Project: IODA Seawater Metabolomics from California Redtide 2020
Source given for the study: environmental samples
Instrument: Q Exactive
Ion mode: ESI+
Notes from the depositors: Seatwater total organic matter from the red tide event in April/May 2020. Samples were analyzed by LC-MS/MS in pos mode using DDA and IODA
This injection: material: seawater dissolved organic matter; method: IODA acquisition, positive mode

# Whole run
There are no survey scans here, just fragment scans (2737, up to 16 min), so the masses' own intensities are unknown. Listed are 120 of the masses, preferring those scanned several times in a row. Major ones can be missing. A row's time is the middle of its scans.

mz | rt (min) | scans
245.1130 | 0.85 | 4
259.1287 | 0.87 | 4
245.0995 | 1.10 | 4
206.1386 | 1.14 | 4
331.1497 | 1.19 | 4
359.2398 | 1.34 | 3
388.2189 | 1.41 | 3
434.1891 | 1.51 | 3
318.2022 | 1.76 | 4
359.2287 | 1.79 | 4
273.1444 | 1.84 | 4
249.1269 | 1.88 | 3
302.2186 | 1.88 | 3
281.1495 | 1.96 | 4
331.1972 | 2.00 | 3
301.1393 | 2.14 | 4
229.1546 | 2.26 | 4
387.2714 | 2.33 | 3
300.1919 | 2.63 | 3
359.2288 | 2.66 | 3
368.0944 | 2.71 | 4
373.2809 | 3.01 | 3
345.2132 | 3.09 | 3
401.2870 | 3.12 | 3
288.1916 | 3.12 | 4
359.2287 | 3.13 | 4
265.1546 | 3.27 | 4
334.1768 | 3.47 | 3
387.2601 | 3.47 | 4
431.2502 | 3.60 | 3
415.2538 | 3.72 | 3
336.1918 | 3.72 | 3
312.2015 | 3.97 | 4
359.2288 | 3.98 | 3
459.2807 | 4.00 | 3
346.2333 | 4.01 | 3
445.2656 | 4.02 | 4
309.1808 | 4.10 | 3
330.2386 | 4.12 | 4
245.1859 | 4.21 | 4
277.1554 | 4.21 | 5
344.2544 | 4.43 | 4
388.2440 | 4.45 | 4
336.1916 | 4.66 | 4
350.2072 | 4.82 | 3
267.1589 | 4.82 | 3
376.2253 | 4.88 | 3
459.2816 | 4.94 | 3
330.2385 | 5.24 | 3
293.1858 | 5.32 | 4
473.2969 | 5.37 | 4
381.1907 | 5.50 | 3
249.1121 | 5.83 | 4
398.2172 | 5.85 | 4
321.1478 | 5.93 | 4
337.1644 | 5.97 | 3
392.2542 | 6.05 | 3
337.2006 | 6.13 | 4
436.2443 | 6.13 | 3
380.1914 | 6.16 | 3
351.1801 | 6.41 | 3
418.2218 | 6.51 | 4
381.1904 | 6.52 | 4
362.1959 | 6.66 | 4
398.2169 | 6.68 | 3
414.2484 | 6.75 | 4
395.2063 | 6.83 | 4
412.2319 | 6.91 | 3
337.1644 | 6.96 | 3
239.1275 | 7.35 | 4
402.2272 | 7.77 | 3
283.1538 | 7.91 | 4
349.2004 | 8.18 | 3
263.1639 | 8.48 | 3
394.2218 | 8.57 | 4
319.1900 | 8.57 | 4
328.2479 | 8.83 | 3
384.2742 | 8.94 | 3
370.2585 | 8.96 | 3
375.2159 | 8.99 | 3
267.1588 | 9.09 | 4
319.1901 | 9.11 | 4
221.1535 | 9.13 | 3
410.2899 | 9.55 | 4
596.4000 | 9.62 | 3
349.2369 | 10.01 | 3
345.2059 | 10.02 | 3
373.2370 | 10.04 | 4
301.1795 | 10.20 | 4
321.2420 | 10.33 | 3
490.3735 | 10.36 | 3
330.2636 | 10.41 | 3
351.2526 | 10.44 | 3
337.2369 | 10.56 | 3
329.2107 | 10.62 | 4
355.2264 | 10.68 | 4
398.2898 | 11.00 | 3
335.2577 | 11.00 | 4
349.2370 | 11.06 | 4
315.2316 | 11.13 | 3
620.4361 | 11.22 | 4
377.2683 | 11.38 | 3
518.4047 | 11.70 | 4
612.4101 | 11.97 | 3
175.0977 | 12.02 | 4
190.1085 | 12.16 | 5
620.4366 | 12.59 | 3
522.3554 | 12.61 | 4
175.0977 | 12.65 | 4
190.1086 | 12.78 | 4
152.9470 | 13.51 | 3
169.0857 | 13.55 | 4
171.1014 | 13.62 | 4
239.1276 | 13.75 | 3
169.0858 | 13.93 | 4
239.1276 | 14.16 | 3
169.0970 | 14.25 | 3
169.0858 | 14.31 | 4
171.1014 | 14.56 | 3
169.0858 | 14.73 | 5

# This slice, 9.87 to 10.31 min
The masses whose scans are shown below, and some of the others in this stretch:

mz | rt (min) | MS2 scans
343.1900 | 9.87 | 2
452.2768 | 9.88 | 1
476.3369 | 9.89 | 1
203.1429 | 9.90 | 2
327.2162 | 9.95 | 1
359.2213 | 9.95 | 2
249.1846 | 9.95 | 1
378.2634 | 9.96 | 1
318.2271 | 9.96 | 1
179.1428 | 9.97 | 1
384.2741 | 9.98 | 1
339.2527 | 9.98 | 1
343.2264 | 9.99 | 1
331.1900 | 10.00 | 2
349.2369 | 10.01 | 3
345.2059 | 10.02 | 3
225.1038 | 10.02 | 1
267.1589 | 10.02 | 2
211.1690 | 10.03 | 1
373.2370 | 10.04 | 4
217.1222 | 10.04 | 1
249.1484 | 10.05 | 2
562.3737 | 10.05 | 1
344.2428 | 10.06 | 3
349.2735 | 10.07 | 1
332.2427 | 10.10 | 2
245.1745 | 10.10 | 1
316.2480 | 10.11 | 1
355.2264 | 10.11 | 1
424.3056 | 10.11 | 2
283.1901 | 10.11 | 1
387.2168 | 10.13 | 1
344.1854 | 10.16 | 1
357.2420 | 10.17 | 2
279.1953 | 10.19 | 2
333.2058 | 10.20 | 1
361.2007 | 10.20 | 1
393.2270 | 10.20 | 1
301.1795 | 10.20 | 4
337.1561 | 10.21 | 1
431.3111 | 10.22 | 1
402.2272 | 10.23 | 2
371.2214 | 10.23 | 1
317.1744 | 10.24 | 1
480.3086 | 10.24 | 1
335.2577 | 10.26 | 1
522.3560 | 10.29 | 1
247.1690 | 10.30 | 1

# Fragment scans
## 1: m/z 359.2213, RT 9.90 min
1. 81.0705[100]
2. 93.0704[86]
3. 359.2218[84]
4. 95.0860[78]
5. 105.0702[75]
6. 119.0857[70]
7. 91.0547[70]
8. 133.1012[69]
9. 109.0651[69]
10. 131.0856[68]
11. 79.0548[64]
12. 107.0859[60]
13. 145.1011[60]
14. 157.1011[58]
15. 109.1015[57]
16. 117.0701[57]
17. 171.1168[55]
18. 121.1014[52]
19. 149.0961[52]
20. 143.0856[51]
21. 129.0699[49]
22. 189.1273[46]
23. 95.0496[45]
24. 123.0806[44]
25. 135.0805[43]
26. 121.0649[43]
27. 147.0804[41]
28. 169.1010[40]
Likely formula C22H30O4 ([M+H]+, ion C22H31O4+).
Annotated peaks:
- 79.0548 C6H7+
- 81.0705 C6H9+
- 91.0547 C7H7+
- 93.0704 C7H9+
- 95.0496 C6H7O+
- 95.0860 C7H11+
- 105.0702 C8H9+
- 107.0859 C8H11+
- 109.0651 C7H9O+
- 109.1015 C8H13+
- 117.0701 C9H9+
- 119.0857 C9H11+
- 121.0649 C8H9O+
- 129.0699 C10H9+
- 143.0856 C11H11+
- 147.0804 C10H11O+
- 149.0961 C10H13O+
- 157.1011 C12H13+
- 169.1010 C13H13+
- 171.1168 C13H15+
- 189.1273 C13H17O+
- 359.2218 C22H31O4+ precursor
Structure candidates for C22H30O4 [M+H]+, most likely first:
- Canrenoic acid, CC12CCC(=O)C=C1C=CC1C2CCC2(C)C1CCC2(O)CCC(=O)O 0.27
- 13-epi-13-J4-NeuroP, CCC1C(=O)C=CC1C=CC(O)CC=CCC=CCC=CCCC(=O)O 0.07
- something else 0.66

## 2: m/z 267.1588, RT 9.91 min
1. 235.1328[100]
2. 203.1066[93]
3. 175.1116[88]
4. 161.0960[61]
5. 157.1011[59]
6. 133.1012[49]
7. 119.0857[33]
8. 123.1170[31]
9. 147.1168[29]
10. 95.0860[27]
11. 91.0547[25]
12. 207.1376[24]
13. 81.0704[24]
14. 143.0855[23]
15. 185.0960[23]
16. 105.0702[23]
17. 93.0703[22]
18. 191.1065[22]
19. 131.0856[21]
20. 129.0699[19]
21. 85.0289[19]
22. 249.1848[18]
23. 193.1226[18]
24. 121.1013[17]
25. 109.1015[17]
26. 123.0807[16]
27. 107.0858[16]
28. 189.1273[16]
The ion is C15H23O4+.
Annotated peaks:
- 81.0704 C6H9+
- 85.0289 C4H5O2+
- 91.0547 C7H7+
- 93.0703 C7H9+
- 95.0860 C7H11+
- 105.0702 C8H9+
- 107.0858 C8H11+
- 109.1015 C8H13+
- 119.0857 C9H11+
- 123.1170 C9H15+
- 129.0699 C10H9+
- 143.0855 C11H11+
- 147.1168 C11H15+
- 157.1011 C12H13+
- 161.0960 C11H13O+
- 175.1116 C12H15O+ (loss of C3H8O3)
- 185.0960 C13H13O+
- 189.1273 C13H17O+ (loss of C2H6O3)
- 191.1065 C12H15O2+ (loss of C3H8O2)
- 193.1226 C12H17O2+ (loss of C3H6O2)
- 203.1066 C13H15O2+
- 207.1376 C13H19O2+ (loss of C2H4O2)
- 235.1328 C14H19O3+ (loss of CH4O)

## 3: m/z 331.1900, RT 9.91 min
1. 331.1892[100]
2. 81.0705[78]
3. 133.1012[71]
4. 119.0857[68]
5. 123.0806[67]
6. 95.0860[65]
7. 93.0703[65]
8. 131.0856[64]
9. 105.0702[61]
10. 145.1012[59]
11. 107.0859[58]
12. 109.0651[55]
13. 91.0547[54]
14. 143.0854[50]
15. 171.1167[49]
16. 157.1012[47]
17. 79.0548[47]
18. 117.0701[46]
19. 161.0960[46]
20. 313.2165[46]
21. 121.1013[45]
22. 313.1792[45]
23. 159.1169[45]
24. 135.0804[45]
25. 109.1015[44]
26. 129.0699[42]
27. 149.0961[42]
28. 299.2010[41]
The ion is C20H27O4+. A better scan would help confirm this.
Annotated peaks:
- 79.0548 C6H7+
- 81.0705 C6H9+
- 91.0547 C7H7+
- 93.0703 C7H9+
- 95.0860 C7H11+
- 105.0702 C8H9+
- 107.0859 C8H11+
- 109.0651 C7H9O+
- 109.1015 C8H13+
- 117.0701 C9H9+
- 119.0857 C9H11+
- 129.0699 C10H9+
- 143.0854 C11H11+
- 149.0961 C10H13O+
- 157.1012 C12H13+
- 159.1169 C12H15+
- 161.0960 C11H13O+
- 171.1167 C13H15+
- 313.1792 C20H25O3+ (loss of H2O)
- 331.1892 C20H27O4+ precursor

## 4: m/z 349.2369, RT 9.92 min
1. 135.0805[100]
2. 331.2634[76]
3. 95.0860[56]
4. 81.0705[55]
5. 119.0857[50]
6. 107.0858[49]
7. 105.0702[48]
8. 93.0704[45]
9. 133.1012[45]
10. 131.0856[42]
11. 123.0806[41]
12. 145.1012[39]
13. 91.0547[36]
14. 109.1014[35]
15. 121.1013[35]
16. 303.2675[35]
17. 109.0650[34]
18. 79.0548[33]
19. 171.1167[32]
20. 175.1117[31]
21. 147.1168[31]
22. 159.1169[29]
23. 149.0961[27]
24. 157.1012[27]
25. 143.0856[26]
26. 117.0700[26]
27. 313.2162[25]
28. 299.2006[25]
Likely formula C21H32O4 ([M+H]+, ion C21H33O4+).
Annotated peaks:
- 79.0548 C6H7+
- 81.0705 C6H9+
- 91.0547 C7H7+
- 93.0704 C7H9+
- 95.0860 C7H11+
- 105.0702 C8H9+
- 107.0858 C8H11+
- 109.0650 C7H9O+
- 109.1014 C8H13+
- 117.0700 C9H9+
- 119.0857 C9H11+
- 143.0856 C11H11+
- 147.1168 C11H15+
- 149.0961 C10H13O+
- 157.1012 C12H13+
- 159.1169 C12H15+
- 171.1167 C13H15+
- 175.1117 C12H15O+
- 299.2006 C20H27O2+
- 313.2162 C21H29O2+ (loss of 2 H2O)

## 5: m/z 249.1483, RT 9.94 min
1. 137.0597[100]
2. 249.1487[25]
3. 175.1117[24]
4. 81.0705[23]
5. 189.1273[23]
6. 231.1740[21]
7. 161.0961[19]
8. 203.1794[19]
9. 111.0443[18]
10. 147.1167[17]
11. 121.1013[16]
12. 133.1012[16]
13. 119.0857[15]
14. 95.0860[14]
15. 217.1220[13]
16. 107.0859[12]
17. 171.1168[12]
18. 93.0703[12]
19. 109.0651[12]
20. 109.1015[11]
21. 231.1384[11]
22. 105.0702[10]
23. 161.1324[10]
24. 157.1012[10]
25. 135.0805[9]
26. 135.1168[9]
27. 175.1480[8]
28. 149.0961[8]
The ion is C15H21O3+.
Annotated peaks:
- 81.0705 C6H9+
- 93.0703 C7H9+
- 95.0860 C7H11+
- 105.0702 C8H9+
- 107.0859 C8H11+
- 109.0651 C7H9O+
- 109.1015 C8H13+
- 111.0443 C6H7O2+
- 119.0857 C9H11+
- 135.1168 C10H15+
- 137.0597 C8H9O2+
- 147.1167 C11H15+
- 149.0961 C10H13O+
- 157.1012 C12H13+ (loss of C3H8O3)
- 161.0961 C11H13O+ (loss of C4H8O2)
- 161.1324 C12H17+ (loss of C3H4O3)
- 171.1168 C13H15+ (loss of C2H6O3)
- 175.1117 C12H15O+ (loss of C3H6O2)
- 175.1480 C13H19+ (loss of C2H2O3)
- 189.1273 C13H17O+ (loss of C2H4O2)
- 217.1220 C14H17O2+ (loss of CH4O)
- 231.1384 C15H19O2+ (loss of H2O)
- 249.1487 C15H21O3+ precursor

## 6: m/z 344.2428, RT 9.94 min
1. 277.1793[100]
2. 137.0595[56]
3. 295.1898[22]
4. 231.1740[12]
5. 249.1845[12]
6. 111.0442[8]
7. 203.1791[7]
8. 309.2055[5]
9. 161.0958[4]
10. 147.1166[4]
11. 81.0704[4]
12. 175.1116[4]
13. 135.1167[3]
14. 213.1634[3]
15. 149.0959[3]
The ion is C18H34NO5+.
Annotated peaks:
- 111.0442 C6H7O2+
- 137.0595 C8H9O2+
- 203.1791 C15H23+
- 231.1740 C16H23O+
- 249.1845 C16H25O2+
- 277.1793 C17H25O3+
- 295.1898 C17H27O4+
- 309.2055 C18H29O4+ (loss of H2O + NH3)

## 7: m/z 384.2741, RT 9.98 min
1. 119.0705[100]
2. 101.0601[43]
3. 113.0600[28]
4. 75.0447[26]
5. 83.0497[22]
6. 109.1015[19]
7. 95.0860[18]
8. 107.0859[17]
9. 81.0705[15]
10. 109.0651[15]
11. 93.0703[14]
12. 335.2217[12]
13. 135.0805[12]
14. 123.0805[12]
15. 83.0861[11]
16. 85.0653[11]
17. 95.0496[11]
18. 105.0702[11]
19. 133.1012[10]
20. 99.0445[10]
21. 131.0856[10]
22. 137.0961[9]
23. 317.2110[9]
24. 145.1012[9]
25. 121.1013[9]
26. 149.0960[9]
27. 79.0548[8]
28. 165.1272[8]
Likely formula C21H34O5 ([M+NH4]+, ion C21H38NO5+).
Annotated peaks:
- 75.0447 C3H7O2+
- 79.0548 C6H7+
- 81.0705 C6H9+
- 83.0497 C5H7O+
- 83.0861 C6H11+
- 85.0653 C5H9O+
- 93.0703 C7H9+
- 95.0496 C6H7O+
- 95.0860 C7H11+
- 99.0445 C5H7O2+
- 101.0601 C5H9O2+
- 105.0702 C8H9+
- 107.0859 C8H11+
- 109.0651 C7H9O+
- 109.1015 C8H13+
- 113.0600 C6H9O2+
- 119.0705 C5H11O3+
- 137.0961 C9H13O+
- 149.0960 C10H13O+
- 165.1272 C11H17O+
- 317.2110 C20H29O3+
- 335.2217 C20H31O4+

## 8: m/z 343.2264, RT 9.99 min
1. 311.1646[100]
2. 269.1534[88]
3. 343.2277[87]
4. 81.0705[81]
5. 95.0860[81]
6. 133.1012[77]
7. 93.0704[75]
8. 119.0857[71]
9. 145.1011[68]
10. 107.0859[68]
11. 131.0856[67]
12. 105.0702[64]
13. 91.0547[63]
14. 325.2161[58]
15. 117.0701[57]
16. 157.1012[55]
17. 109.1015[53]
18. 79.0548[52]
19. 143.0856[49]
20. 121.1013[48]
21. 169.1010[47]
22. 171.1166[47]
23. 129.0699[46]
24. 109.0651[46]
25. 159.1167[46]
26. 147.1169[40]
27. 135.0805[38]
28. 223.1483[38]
The ion is C22H31O3+.
Annotated peaks:
- 79.0548 C6H7+
- 81.0705 C6H9+
- 91.0547 C7H7+
- 93.0704 C7H9+
- 95.0860 C7H11+
- 105.0702 C8H9+
- 107.0859 C8H11+
- 109.0651 C7H9O+
- 109.1015 C8H13+
- 117.0701 C9H9+
- 119.0857 C9H11+
- 129.0699 C10H9+
- 143.0856 C11H11+
- 147.1169 C11H15+
- 157.1012 C12H13+
- 159.1167 C12H15+
- 169.1010 C13H13+
- 171.1166 C13H15+
- 223.1483 C17H19+
- 269.1534 C18H21O2+ (loss of C4H10O)
- 325.2161 C22H29O2+ (loss of H2O)
- 343.2277 C22H31O3+ precursor

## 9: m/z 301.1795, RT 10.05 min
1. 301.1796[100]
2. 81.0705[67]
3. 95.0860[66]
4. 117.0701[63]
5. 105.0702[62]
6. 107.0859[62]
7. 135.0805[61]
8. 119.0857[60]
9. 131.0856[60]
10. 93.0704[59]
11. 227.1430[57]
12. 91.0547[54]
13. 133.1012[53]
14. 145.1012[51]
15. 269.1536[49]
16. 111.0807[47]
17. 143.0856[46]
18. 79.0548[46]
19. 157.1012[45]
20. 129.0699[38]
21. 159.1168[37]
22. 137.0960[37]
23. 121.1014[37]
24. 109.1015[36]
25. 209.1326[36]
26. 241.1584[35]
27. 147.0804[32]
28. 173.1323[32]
Best formula C19H24O3 as [M+H]+; not identified further.
Annotated peaks:
- 79.0548 C6H7+
- 81.0705 C6H9+
- 91.0547 C7H7+
- 93.0704 C7H9+
- 95.0860 C7H11+
- 105.0702 C8H9+
- 107.0859 C8H11+
- 109.1015 C8H13+
- 111.0807 C7H11O+
- 117.0701 C9H9+
- 119.0857 C9H11+
- 129.0699 C10H9+
- 137.0960 C9H13O+
- 143.0856 C11H11+
- 147.0804 C10H11O+
- 157.1012 C12H13+
- 159.1168 C12H15+
- 173.1323 C13H17+
- 209.1326 C16H17+ (loss of C3H8O3)
- 227.1430 C16H19O+ (loss of C3H6O2)
- 241.1584 C17H21O+ (loss of C2H4O2)
- 269.1536 C18H21O2+ (loss of CH4O)
- 301.1796 C19H25O3+ precursor

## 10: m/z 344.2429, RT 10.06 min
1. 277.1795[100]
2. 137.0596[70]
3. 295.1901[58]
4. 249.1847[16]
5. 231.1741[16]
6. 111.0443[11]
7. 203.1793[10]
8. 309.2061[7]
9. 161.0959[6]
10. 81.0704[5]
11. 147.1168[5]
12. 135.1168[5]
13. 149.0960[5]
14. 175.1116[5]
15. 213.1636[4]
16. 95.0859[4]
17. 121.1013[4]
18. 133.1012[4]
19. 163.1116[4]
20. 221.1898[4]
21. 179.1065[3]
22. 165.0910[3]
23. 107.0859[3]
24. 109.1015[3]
The ion is C18H34NO5+.
Annotated peaks:
- 81.0704 C6H9+
- 95.0859 C7H11+
- 111.0443 C6H7O2+
- 135.1168 C10H15+
- 137.0596 C8H9O2+
- 147.1168 C11H15+
- 149.0960 C10H13O+
- 161.0959 C11H13O+
- 175.1116 C12H15O+
- 203.1793 C15H23+
- 213.1636 C16H21+
- 231.1741 C16H23O+
- 249.1847 C16H25O2+
- 277.1795 C17H25O3+
- 295.1901 C17H27O4+
- 309.2061 C18H29O4+ (loss of H2O + NH3)

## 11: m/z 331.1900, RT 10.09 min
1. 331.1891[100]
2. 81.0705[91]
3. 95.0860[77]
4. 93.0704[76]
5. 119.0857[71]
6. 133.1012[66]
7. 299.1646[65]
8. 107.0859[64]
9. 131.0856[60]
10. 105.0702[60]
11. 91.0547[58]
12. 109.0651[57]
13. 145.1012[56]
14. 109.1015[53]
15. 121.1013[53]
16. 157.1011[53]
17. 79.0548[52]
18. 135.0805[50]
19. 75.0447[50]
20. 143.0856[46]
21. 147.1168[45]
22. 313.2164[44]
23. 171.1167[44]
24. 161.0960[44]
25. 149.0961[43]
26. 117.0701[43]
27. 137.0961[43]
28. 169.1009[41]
The ion is C20H27O4+.
Annotated peaks:
- 75.0447 C3H7O2+
- 79.0548 C6H7+
- 81.0705 C6H9+
- 91.0547 C7H7+
- 93.0704 C7H9+
- 95.0860 C7H11+
- 105.0702 C8H9+
- 107.0859 C8H11+
- 109.0651 C7H9O+
- 109.1015 C8H13+
- 117.0701 C9H9+
- 119.0857 C9H11+
- 137.0961 C9H13O+
- 143.0856 C11H11+
- 147.1168 C11H15+
- 149.0961 C10H13O+
- 157.1011 C12H13+
- 161.0960 C11H13O+
- 169.1009 C13H13+
- 171.1167 C13H15+
- 299.1646 C19H23O3+ (loss of CH4O)
- 331.1891 C20H27O4+ precursor

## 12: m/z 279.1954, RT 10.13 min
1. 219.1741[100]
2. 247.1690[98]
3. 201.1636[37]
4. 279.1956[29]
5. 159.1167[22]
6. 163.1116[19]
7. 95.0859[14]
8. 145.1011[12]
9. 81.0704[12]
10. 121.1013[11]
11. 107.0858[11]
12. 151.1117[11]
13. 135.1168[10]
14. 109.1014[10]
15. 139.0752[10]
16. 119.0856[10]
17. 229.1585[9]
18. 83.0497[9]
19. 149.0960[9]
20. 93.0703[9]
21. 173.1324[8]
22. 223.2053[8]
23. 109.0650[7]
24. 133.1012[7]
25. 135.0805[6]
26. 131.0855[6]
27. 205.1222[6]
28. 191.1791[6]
The ion is C17H27O3+.
Annotated peaks:
- 81.0704 C6H9+
- 83.0497 C5H7O+
- 93.0703 C7H9+
- 95.0859 C7H11+
- 107.0858 C8H11+
- 109.0650 C7H9O+
- 109.1014 C8H13+
- 119.0856 C9H11+
- 135.1168 C10H15+
- 139.0752 C8H11O2+
- 149.0960 C10H13O+
- 151.1117 C10H15O+
- 159.1167 C12H15+
- 163.1116 C11H15O+
- 173.1324 C13H17+
- 191.1791 C14H23+ (loss of C3H4O3)
- 201.1636 C15H21+ (loss of C2H6O3)
- 205.1222 C13H17O2+ (loss of C4H10O)
- 219.1741 C15H23O+ (loss of C2H4O2)
- 223.2053 C15H27O+ (loss of C2O2)
- 229.1585 C16H21O+
- 247.1690 C16H23O2+ (loss of CH4O)
- 279.1956 C17H27O3+ precursor

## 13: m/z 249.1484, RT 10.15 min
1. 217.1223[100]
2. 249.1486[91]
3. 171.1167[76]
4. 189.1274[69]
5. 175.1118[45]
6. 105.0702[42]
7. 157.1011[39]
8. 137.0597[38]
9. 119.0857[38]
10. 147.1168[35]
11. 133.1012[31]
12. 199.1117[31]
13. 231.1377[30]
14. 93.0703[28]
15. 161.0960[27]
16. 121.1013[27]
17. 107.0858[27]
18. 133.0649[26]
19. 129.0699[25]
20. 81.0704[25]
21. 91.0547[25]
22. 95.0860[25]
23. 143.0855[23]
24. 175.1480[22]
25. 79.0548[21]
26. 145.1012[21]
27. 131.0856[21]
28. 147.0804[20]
The ion is C15H21O3+.
Annotated peaks:
- 79.0548 C6H7+
- 81.0704 C6H9+
- 91.0547 C7H7+
- 93.0703 C7H9+
- 95.0860 C7H11+
- 105.0702 C8H9+
- 107.0858 C8H11+
- 119.0857 C9H11+
- 129.0699 C10H9+
- 133.0649 C9H9O+
- 137.0597 C8H9O2+
- 143.0855 C11H11+
- 147.0804 C10H11O+
- 147.1168 C11H15+
- 157.1011 C12H13+ (loss of C3H8O3)
- 161.0960 C11H13O+ (loss of C4H8O2)
- 171.1167 C13H15+ (loss of C2H6O3)
- 175.1118 C12H15O+ (loss of C3H6O2)
- 175.1480 C13H19+ (loss of C2H2O3)
- 189.1274 C13H17O+ (loss of C2H4O2)
- 199.1117 C14H15O+
- 217.1223 C14H17O2+ (loss of CH4O)
- 231.1377 C15H19O2+ (loss of H2O)
- 249.1486 C15H21O3+ precursor

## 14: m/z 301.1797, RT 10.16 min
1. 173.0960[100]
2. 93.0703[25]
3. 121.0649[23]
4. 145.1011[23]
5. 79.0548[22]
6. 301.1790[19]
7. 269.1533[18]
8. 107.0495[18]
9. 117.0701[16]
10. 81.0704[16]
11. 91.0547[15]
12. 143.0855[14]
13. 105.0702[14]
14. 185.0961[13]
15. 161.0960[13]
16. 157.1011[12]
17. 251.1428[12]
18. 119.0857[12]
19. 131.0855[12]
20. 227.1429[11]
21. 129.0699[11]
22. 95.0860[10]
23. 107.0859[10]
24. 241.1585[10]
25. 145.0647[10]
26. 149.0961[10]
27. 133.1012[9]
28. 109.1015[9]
The ion is C19H25O3+.
Annotated peaks:
- 79.0548 C6H7+
- 81.0704 C6H9+
- 91.0547 C7H7+
- 93.0703 C7H9+
- 95.0860 C7H11+
- 105.0702 C8H9+
- 107.0495 C7H7O+
- 107.0859 C8H11+
- 109.1015 C8H13+
- 117.0701 C9H9+
- 119.0857 C9H11+
- 121.0649 C8H9O+
- 129.0699 C10H9+
- 143.0855 C11H11+
- 145.0647 C10H9O+
- 149.0961 C10H13O+
- 157.1011 C12H13+
- 161.0960 C11H13O+
- 173.0960 C12H13O+
- 185.0961 C13H13O+
- 227.1429 C16H19O+ (loss of C3H6O2)
- 241.1585 C17H21O+ (loss of C2H4O2)
- 251.1428 C18H19O+
- 269.1533 C18H21O2+ (loss of CH4O)
- 301.1790 C19H25O3+ precursor

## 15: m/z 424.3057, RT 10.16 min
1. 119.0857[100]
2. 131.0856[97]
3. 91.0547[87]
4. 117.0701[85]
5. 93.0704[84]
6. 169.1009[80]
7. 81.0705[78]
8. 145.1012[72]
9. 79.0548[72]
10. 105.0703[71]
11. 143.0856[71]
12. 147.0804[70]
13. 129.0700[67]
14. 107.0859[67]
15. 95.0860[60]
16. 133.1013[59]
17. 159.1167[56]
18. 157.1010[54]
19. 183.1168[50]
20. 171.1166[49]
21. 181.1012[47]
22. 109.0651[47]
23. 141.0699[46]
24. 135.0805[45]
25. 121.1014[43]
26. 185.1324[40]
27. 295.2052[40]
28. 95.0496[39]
Likely formula C24H38O5 ([M+NH4]+, ion C24H42NO5+).
Annotated peaks:
- 79.0548 C6H7+
- 81.0705 C6H9+
- 91.0547 C7H7+
- 93.0704 C7H9+
- 95.0496 C6H7O+
- 95.0860 C7H11+
- 105.0703 C8H9+
- 107.0859 C8H11+
- 109.0651 C7H9O+
- 117.0701 C9H9+
- 119.0857 C9H11+
- 129.0700 C10H9+
- 141.0699 C11H9+
- 143.0856 C11H11+
- 147.0804 C10H11O+
- 157.1010 C12H13+
- 159.1167 C12H15+
- 169.1009 C13H13+
- 171.1166 C13H15+
- 181.1012 C14H13+
- 183.1168 C14H15+
- 185.1324 C14H17+
- 295.2052 C21H27O+

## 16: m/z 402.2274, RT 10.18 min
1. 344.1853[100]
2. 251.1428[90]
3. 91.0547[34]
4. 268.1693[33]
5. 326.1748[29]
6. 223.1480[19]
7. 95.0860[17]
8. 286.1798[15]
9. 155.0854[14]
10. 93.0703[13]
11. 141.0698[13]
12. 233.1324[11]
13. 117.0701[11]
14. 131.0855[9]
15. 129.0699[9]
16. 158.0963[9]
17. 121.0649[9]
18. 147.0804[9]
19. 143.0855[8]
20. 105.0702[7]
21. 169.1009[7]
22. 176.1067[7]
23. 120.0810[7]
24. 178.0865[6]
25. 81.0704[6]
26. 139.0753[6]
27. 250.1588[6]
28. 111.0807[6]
The ion is C23H32NO5+.
Annotated peaks:
- 81.0704 C6H9+
- 91.0547 C7H7+
- 93.0703 C7H9+
- 95.0860 C7H11+
- 105.0702 C8H9+
- 111.0807 C7H11O+
- 117.0701 C9H9+
- 120.0810 C8H10N+
- 121.0649 C8H9O+
- 129.0699 C10H9+
- 139.0753 C8H11O2+
- 141.0698 C11H9+
- 143.0855 C11H11+
- 147.0804 C10H11O+
- 155.0854 C12H11+
- 158.0963 C11H12N+
- 169.1009 C13H13+
- 176.1067 C11H14NO+
- 178.0865 C10H12NO2+
- 223.1480 C17H19+
- 250.1588 C18H20N+
- 251.1428 C18H19O+
- 268.1693 C18H22NO+
- 286.1798 C18H24NO2+
- 326.1748 C20H24NO3+ (loss of C3H8O2)
- 344.1853 C20H26NO4+ (loss of C3H6O)

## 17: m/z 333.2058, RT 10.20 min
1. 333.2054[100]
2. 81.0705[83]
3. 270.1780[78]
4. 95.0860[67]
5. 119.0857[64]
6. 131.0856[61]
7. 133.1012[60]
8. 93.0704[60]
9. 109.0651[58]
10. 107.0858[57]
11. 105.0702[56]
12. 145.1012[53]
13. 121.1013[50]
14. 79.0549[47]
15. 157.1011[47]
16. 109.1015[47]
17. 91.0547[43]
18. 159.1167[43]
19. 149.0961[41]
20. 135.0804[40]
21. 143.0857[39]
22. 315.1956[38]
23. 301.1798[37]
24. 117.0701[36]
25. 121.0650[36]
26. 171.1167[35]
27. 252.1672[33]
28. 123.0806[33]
The ion is C20H29O4+.
Annotated peaks:
- 79.0549 C6H7+
- 81.0705 C6H9+
- 91.0547 C7H7+
- 93.0704 C7H9+
- 95.0860 C7H11+
- 105.0702 C8H9+
- 107.0858 C8H11+
- 109.0651 C7H9O+
- 109.1015 C8H13+
- 117.0701 C9H9+
- 119.0857 C9H11+
- 121.0650 C8H9O+
- 143.0857 C11H11+
- 149.0961 C10H13O+
- 157.1011 C12H13+
- 159.1167 C12H15+
- 171.1167 C13H15+
- 301.1798 C19H25O3+ (loss of CH4O)
- 315.1956 C20H27O3+ (loss of H2O)
- 333.2054 C20H29O4+ precursor

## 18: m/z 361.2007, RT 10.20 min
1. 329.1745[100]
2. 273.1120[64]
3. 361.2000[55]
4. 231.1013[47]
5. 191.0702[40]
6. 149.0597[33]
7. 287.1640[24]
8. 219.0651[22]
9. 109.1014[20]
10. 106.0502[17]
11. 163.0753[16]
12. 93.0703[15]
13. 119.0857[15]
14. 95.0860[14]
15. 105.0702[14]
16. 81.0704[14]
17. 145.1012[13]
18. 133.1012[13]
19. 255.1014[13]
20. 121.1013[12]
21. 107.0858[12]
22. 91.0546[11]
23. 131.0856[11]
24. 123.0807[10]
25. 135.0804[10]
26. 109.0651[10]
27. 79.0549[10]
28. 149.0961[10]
The ion is C21H29O5+.
Annotated peaks:
- 79.0549 C6H7+
- 81.0704 C6H9+
- 91.0546 C7H7+
- 93.0703 C7H9+
- 95.0860 C7H11+
- 105.0702 C8H9+
- 107.0858 C8H11+
- 109.0651 C7H9O+
- 109.1014 C8H13+
- 119.0857 C9H11+
- 149.0597 C9H9O2+
- 149.0961 C10H13O+
- 163.0753 C10H11O2+
- 191.0702 C11H11O3+
- 219.0651 C12H11O4+
- 231.1013 C14H15O3+
- 273.1120 C16H17O4+ (loss of C5H12O)
- 287.1640 C18H23O3+ (loss of C3H6O2)
- 329.1745 C20H25O4+ (loss of CH4O)
- 361.2000 C21H29O5+ precursor

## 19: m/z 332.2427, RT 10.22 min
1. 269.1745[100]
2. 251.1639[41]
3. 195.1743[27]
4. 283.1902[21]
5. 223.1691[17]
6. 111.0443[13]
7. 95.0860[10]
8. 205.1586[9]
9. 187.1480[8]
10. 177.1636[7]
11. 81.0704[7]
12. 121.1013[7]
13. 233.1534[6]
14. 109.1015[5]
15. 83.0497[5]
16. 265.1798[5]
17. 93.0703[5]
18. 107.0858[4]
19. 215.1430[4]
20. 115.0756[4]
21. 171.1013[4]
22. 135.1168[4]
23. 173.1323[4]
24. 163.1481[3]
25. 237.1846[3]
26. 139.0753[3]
The ion is C17H34NO5+.
Annotated peaks:
- 81.0704 C6H9+
- 83.0497 C5H7O+
- 93.0703 C7H9+
- 95.0860 C7H11+
- 107.0858 C8H11+
- 109.1015 C8H13+
- 111.0443 C6H7O2+
- 115.0756 C6H11O2+
- 135.1168 C10H15+
- 171.1013 C9H15O3+
- 177.1636 C13H21+
- 187.1480 C14H19+
- 195.1743 C13H23O+
- 205.1586 C14H21O+
- 215.1430 C15H19O+
- 223.1691 C14H23O2+
- 233.1534 C15H21O2+
- 251.1639 C15H23O3+
- 265.1798 C16H25O3+
- 269.1745 C15H25O4+
- 283.1902 C16H27O4+

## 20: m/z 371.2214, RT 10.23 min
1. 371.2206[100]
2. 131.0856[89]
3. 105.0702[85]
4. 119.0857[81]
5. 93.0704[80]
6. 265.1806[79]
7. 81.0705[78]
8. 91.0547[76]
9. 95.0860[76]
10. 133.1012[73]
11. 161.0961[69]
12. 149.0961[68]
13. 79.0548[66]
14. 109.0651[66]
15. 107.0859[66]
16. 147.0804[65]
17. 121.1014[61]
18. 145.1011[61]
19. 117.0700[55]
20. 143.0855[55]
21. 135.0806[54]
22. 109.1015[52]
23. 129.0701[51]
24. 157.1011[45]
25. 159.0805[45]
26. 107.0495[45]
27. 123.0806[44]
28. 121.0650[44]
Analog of Canrenoic acid (CC12CCC(=O)C=C1C=CC1C2CCC2(C)C1CCC2(O)CCC(=O)O); mass difference +12.0000, +C. (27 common, 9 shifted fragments) Likely C23H30O4, observed as [M+H]+. Treat the relationship as a lead only.
Annotated peaks:
- 79.0548 C6H7+
- 81.0705 C6H9+
- 91.0547 C7H7+
- 93.0704 C7H9+
- 95.0860 C7H11+
- 105.0702 C8H9+
- 107.0495 C7H7O+
- 107.0859 C8H11+
- 109.0651 C7H9O+
- 117.0700 C9H9+
- 119.0857 C9H11+
- 121.0650 C8H9O+
- 129.0701 C10H9+
- 143.0855 C11H11+
- 147.0804 C10H11O+
- 149.0961 C10H13O+
- 157.1011 C12H13+
- 159.0805 C11H11O+
- 161.0961 C11H13O+
- 371.2206 C23H31O4+ precursor

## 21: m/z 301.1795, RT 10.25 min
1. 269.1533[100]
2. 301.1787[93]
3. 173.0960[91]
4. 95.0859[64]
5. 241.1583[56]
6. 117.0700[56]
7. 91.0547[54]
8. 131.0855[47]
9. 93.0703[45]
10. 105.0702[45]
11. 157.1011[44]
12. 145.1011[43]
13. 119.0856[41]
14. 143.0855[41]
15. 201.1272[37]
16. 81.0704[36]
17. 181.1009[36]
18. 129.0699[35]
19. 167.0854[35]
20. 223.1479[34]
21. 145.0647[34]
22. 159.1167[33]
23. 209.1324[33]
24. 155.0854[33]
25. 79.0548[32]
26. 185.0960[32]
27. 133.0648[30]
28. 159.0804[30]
The ion is C19H25O3+.
Annotated peaks:
- 79.0548 C6H7+
- 81.0704 C6H9+
- 91.0547 C7H7+
- 93.0703 C7H9+
- 95.0859 C7H11+
- 105.0702 C8H9+
- 117.0700 C9H9+
- 119.0856 C9H11+
- 129.0699 C10H9+
- 133.0648 C9H9O+
- 143.0855 C11H11+
- 145.0647 C10H9O+
- 155.0854 C12H11+
- 157.1011 C12H13+
- 159.0804 C11H11O+
- 159.1167 C12H15+
- 167.0854 C13H11+
- 173.0960 C12H13O+
- 181.1009 C14H13+
- 185.0960 C13H13O+
- 201.1272 C14H17O+
- 209.1324 C16H17+ (loss of C3H8O3)
- 223.1479 C17H19+ (loss of C2H6O3)
- 241.1583 C17H21O+ (loss of C2H4O2)
- 269.1533 C18H21O2+ (loss of CH4O)
- 301.1787 C19H25O3+ precursor

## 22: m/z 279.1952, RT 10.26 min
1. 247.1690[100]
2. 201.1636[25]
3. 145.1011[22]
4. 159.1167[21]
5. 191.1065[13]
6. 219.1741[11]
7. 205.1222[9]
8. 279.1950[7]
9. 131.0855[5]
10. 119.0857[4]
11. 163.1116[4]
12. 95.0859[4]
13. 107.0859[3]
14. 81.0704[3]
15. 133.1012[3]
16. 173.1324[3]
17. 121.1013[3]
The ion is C17H27O3+.
Annotated peaks:
- 95.0859 C7H11+
- 119.0857 C9H11+
- 159.1167 C12H15+
- 163.1116 C11H15O+
- 191.1065 C12H15O2+ (loss of C5H12O)
- 201.1636 C15H21+ (loss of C2H6O3)
- 205.1222 C13H17O2+ (loss of C4H10O)
- 219.1741 C15H23O+ (loss of C2H4O2)
- 247.1690 C16H23O2+ (loss of CH4O)
- 279.1950 C17H27O3+ precursor

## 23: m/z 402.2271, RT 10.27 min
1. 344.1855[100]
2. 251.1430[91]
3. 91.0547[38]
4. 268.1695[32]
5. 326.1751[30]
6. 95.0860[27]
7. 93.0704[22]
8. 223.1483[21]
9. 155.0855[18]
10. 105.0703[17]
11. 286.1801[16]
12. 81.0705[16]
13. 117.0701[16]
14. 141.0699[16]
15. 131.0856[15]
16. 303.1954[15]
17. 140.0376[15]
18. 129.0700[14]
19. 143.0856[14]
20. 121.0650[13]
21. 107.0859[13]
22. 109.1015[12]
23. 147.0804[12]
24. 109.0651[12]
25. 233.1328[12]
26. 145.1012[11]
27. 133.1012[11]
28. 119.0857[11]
The ion is C23H32NO5+.
Annotated peaks:
- 81.0705 C6H9+
- 91.0547 C7H7+
- 93.0704 C7H9+
- 95.0860 C7H11+
- 105.0703 C8H9+
- 107.0859 C8H11+
- 109.0651 C7H9O+
- 109.1015 C8H13+
- 117.0701 C9H9+
- 119.0857 C9H11+
- 121.0650 C8H9O+
- 129.0700 C10H9+
- 141.0699 C11H9+
- 143.0856 C11H11+
- 147.0804 C10H11O+
- 155.0855 C12H11+
- 223.1483 C17H19+
- 251.1430 C18H19O+
- 268.1695 C18H22NO+
- 286.1801 C18H24NO2+
- 303.1954 C19H27O3+ (loss of C4H5NO2)
- 326.1751 C20H24NO3+ (loss of C3H8O2)
- 344.1855 C20H26NO4+ (loss of C3H6O)

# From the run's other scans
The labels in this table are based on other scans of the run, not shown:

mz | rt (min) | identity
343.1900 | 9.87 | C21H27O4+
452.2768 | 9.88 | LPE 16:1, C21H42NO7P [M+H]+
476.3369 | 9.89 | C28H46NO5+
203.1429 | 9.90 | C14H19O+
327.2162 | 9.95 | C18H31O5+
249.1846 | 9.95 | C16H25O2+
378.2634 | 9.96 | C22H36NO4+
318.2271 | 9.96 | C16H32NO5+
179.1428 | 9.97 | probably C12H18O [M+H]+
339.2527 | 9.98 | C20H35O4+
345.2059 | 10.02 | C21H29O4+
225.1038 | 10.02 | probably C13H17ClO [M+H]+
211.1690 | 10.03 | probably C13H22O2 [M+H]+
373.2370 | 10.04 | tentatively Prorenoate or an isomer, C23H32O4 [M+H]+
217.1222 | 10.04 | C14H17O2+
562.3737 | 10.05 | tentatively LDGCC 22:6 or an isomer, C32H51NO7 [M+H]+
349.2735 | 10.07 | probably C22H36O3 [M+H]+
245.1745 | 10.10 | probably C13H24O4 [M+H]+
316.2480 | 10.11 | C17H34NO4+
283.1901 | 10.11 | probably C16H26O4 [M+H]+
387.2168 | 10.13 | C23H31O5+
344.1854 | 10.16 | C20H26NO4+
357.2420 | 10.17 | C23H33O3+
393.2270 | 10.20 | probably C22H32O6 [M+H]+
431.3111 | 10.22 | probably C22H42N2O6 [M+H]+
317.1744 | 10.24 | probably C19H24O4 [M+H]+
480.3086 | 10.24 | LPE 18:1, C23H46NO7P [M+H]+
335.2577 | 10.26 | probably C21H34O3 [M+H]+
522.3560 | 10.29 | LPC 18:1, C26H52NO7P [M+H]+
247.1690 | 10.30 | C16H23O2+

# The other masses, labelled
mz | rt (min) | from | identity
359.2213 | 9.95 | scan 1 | probably C22H30O4 [M+H]+
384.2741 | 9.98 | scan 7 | probably C21H34O5 [M+NH4]+
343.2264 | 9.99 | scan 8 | C22H31O3+
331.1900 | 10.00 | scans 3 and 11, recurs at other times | probably C20H27O4+ (perhaps background, or a peak's tail)
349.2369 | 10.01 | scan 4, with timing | probably [M+H-H2O]+ of the molecule that gives 384.2741 (C21H34O5)
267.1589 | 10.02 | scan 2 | C15H23O4+
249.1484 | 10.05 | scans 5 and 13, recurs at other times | C15H21O3+ (perhaps background, or a peak's tail)
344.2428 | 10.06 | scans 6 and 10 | C18H34NO5+
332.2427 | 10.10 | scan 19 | C17H34NO5+
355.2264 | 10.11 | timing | probably [M+H-H2O]+ of the molecule that gives 373.2370 (tentatively Prorenoate or an isomer)
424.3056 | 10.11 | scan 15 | probably C24H38O5 [M+NH4]+
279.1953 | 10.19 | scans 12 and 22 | C17H27O3+
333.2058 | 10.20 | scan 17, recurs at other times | C20H29O4+ (perhaps background, or a peak's tail)
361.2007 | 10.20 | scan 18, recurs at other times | C21H29O5+ (perhaps background, or a peak's tail)
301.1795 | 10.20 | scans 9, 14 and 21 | probably C19H24O3 [M+H]+
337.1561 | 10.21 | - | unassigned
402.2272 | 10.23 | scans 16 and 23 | C23H32NO5+
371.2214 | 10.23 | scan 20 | probably C23H30O4 [M+H]+

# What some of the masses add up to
- At 9.98 min, 2 masses probably come from one molecule, C21H34O5: 384.2741 [M+NH4]+ and 349.2369 [M+H-H2O]+.
- At 10.04 min, 2 masses probably come from one molecule, tentatively Prorenoate or an isomer (C23H32O4): 373.2370 [M+H]+ and 355.2264 [M+H-H2O]+.